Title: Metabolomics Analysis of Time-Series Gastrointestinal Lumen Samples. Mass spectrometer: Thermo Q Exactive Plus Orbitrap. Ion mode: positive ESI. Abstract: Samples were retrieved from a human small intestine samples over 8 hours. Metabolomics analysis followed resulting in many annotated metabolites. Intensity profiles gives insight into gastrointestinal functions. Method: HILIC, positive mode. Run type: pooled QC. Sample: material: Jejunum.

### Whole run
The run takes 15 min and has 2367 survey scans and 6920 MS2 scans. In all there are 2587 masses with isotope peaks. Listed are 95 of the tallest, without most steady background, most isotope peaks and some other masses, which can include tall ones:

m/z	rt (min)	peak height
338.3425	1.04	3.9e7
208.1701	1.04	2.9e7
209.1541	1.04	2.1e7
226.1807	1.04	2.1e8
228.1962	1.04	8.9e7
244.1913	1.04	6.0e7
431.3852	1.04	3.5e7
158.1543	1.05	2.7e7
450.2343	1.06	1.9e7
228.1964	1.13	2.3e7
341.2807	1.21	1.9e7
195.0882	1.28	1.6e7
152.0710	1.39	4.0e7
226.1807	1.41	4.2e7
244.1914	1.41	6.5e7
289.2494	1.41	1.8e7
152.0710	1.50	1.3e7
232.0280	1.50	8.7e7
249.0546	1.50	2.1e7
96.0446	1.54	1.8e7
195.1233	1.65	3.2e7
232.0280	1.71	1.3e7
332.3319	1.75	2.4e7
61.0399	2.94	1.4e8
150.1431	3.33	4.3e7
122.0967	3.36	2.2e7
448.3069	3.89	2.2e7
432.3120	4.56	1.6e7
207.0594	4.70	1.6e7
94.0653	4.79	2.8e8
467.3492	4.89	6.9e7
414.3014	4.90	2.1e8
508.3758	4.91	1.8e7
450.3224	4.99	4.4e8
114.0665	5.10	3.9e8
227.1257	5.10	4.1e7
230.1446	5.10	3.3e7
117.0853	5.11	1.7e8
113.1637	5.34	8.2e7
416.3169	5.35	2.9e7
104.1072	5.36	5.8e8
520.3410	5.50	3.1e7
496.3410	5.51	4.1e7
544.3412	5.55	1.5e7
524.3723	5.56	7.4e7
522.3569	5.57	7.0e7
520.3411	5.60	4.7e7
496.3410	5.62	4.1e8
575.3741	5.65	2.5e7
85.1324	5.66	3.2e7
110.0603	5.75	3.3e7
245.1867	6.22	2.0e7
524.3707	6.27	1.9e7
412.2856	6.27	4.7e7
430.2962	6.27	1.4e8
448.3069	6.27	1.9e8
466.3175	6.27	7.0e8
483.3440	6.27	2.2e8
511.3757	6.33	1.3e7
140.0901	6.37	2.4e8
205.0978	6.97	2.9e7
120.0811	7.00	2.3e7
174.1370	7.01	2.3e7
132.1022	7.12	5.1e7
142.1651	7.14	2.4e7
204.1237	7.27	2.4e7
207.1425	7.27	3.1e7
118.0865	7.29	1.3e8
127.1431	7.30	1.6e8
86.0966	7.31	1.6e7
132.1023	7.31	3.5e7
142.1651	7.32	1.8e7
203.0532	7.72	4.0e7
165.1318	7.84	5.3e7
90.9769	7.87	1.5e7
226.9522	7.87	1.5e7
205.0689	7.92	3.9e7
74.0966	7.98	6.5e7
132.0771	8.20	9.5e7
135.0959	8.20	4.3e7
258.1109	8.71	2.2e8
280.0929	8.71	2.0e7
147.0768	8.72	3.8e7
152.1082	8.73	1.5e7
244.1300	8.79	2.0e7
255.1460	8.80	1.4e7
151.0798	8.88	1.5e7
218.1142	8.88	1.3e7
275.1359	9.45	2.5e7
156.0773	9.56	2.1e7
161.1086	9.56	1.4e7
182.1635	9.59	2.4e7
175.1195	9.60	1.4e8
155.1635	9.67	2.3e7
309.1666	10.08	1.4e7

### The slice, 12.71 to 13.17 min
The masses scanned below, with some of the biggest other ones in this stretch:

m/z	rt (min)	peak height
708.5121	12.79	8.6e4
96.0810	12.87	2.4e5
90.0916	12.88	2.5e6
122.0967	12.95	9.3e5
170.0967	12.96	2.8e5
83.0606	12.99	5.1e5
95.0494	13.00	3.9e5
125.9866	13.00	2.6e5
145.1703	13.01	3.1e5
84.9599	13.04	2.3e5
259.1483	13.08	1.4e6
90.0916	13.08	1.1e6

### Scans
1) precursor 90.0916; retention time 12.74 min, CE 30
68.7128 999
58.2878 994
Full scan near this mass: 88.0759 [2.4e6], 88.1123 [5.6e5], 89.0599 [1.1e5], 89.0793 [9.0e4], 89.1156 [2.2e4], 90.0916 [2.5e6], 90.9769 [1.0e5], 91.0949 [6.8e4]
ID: Ion formula C4H12NO+; adduct and structure open. This scan alone may not settle the call. Much of the strong signal is not assigned to this ion.

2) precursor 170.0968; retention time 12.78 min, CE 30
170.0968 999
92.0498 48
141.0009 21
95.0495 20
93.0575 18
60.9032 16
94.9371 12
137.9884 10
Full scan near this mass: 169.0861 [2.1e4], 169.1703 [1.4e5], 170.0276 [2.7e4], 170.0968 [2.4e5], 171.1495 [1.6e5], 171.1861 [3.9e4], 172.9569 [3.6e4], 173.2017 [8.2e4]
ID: Ion formula C12H12N+; adduct and structure open.

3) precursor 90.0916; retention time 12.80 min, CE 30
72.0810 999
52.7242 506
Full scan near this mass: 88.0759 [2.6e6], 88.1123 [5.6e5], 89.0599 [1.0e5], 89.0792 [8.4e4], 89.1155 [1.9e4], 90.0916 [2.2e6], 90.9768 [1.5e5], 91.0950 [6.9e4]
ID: Likely formula C4H11NO ([M+H]+, ion C4H12NO+). This scan alone may not settle the call.
Chance of each structure for C4H11NO [M+H]+: Dimethylethanolamine, CN(C)CCO (19%) | 2-(ethylamino)ethanol, CCNCCO (3%) | something else (78%)
Peak assignments: 72.0810 = C4H10N+ (loss of H2O)

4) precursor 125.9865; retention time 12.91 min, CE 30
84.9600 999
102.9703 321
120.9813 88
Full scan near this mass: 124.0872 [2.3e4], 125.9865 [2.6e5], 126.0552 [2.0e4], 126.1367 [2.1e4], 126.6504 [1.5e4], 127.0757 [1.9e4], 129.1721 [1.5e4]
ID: Likely calcium adduct ion: CaC3H4NO2+.

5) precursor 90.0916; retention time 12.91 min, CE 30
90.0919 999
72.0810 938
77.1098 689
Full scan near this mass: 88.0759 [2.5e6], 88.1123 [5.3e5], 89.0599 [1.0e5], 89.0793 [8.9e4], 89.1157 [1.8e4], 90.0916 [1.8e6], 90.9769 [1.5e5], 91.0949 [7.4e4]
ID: Likely formula C4H11NO ([M+H]+, ion C4H12NO+).
Chance of each structure for C4H11NO [M+H]+: Dimethylethanolamine, CN(C)CCO (11%) | 2-(ethylamino)ethanol, CCNCCO (4%) | N-methylpropan-1-amine oxide, CCC[NH+](C)[O-] (3%) | something else (82%)
Peak assignments: 72.0810 = C4H10N+ (loss of H2O) | 90.0919 = precursor

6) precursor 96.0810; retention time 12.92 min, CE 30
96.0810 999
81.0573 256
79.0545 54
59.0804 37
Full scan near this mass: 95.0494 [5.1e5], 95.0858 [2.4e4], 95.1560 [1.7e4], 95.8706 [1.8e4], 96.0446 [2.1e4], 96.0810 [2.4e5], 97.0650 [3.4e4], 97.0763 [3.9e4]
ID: Likely formula C6H9N ([M+H]+, ion C6H10N+).
Chance of each structure for C6H9N [M+H]+: 2,5-Dimethyl-1H-pyrrole, Cc1ccc(C)[nH]1 (41%) | something else (59%)
Peak assignments: 79.0545 = C6H7+ (loss of NH3) | 96.0810 = precursor

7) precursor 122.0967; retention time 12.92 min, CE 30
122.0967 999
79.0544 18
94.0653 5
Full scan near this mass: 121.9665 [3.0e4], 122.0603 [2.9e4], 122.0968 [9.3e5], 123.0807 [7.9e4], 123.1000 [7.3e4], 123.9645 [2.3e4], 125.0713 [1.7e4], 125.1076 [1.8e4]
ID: Ion formula C8H12N+; adduct and structure open. This scan alone may not settle the call.
Peak assignments: 79.0544 = C6H7+ (loss of C2H5N) | 94.0653 = C6H8N+ (loss of C2H4) | 122.0967 = precursor

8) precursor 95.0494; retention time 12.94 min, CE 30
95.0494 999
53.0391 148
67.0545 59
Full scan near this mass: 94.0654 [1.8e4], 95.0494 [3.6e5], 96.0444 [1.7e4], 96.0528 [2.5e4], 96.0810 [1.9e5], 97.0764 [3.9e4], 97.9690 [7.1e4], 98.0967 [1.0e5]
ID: Likely formula C6H6O ([M+H]+, ion C6H7O+).
Chance of each structure for C6H6O [M+H]+: Phenol, Oc1ccccc1 (41%) | bicyclo[2.2.0]hex-5-en-2-one, O=C1CC2C=CC12 (4%) | something else (55%)
Peak assignments: 53.0391 = C4H5+ (loss of C2H2O) | 67.0545 = C5H7+ (loss of CO) | 95.0494 = precursor

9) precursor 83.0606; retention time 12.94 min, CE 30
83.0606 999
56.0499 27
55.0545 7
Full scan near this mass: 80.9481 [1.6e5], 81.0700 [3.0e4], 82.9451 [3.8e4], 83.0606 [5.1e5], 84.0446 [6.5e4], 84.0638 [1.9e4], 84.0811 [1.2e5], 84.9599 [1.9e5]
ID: Likely formula C4H6N2 ([M+H]+, ion C4H7N2+). This scan alone may not settle the call.
Chance of each structure for C4H6N2 [M+H]+: Fomepizole, Cc1cn[nH]c1 (31%) | 4-methylimidazole, Cc1cnc[nH]1 (5%) | N-methylpyrazole, Cn1cccn1 (3%) | 5-methyl-1H-pyrazole, Cc1ccn[nH]1 (3%) | 1-Methylimidazole, Cn1ccnc1 (3%) | something else (55%)
Peak assignments: 56.0499 = C3H6N+ (loss of HCN) | 83.0606 = precursor

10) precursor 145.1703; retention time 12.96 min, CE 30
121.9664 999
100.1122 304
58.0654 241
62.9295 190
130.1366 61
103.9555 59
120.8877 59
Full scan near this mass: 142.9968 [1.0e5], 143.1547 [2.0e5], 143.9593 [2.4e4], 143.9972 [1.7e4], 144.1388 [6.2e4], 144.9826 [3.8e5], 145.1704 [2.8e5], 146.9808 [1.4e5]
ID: Tentative composition C8H21N2+. Much of the strong signal is not assigned to this ion. The spectrum may be mixed.

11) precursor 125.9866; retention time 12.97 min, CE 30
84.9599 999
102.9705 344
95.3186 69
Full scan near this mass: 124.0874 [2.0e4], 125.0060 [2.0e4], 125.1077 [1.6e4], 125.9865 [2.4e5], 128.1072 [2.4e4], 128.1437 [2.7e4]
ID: Likely calcium adduct ion: CaC3H4NO2+. This scan alone may not settle the call.

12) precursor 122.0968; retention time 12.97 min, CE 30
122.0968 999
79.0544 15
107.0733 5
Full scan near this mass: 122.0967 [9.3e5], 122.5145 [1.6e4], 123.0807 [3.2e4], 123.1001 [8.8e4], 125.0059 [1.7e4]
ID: Likely formula C8H11N ([M+H]+, ion C8H12N+). This scan alone may not settle the call.
Chance of each structure for C8H11N [M+H]+: 2,4,6-Trimethylpyridine, Cc1cc(C)nc(C)c1 (37%) | 2,6-Xylidine, Cc1cccc(C)c1N (5%) | something else (58%)
Peak assignments: 79.0544 = C6H7+ (loss of C2H5N) | 107.0733 = C7H9N+• | 122.0968 = precursor

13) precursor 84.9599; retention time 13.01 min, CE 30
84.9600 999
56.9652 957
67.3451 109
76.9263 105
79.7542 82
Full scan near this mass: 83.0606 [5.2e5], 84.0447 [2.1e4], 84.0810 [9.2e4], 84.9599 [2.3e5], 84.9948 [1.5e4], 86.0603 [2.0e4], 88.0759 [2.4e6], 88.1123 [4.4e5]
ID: Reads as inorganic or metal-containing ion. This scan alone may not settle the call.

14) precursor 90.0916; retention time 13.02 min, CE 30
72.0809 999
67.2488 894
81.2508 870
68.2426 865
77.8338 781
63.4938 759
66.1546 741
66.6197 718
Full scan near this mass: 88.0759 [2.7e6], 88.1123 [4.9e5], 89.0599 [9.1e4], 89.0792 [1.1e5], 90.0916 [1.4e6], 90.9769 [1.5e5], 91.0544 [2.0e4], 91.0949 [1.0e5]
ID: Ion formula C4H12NO+; adduct and structure open. This scan alone may not settle the call. Much of the strong signal is not assigned to this ion.

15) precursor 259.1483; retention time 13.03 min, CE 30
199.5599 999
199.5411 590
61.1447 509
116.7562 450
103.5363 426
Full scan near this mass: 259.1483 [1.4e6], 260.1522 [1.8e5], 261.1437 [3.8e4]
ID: Reads as inorganic or metal-containing ion. This scan alone may not settle the call.

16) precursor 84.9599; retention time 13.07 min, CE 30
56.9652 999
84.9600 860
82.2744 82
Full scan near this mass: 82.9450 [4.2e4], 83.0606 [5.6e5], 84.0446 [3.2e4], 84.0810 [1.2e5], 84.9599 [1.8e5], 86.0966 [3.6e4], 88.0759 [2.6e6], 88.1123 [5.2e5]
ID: Reads as inorganic or metal-containing ion. This scan alone may not settle the call.

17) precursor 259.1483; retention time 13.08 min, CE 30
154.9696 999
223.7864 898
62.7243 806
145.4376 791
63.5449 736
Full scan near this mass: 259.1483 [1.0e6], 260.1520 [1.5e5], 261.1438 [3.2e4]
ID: Reads as inorganic or metal-containing ion. This scan alone may not settle the call.

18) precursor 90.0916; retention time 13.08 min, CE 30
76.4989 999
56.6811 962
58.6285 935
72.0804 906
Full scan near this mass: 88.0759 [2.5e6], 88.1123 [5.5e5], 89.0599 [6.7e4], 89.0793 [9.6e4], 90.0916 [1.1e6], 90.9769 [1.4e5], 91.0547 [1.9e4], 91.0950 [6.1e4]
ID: Ion formula C4H12NO+; adduct and structure open. This scan alone may not settle the call. Much of the strong signal is not assigned to this ion.

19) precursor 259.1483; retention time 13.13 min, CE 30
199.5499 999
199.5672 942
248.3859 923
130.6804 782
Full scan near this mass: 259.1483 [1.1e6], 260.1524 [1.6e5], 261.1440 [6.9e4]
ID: Reads as inorganic or metal-containing ion. This scan alone may not settle the call.

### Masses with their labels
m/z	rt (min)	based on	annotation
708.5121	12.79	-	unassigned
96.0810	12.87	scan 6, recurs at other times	probably C6H9N [M+H]+ (perhaps background, or a peak's tail)
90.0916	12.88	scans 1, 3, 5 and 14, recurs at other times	probably C4H11NO [M+H]+ (perhaps background, or a peak's tail)
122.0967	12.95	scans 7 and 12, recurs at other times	probably C8H11N [M+H]+ (perhaps background, or a peak's tail)
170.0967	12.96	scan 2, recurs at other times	probably C12H12N+ (perhaps background, or a peak's tail)
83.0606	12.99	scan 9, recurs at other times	probably C4H6N2 [M+H]+ (perhaps background, or a peak's tail)
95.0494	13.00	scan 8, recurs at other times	probably C6H6O [M+H]+ (perhaps background, or a peak's tail)
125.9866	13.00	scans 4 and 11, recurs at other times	probably a calcium adduct ion (perhaps background, or a peak's tail)
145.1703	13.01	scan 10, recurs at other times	tentatively C8H21N2+ (the spectrum may be mixed) (perhaps background, or a peak's tail)
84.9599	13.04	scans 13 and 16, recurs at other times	probably an inorganic or metal-containing ion (perhaps background, or a peak's tail)
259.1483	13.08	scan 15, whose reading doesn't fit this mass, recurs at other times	unassigned (perhaps background, or a peak's tail)
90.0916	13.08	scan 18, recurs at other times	probably C4H12NO+ (the spectrum may be mixed) (perhaps background, or a peak's tail)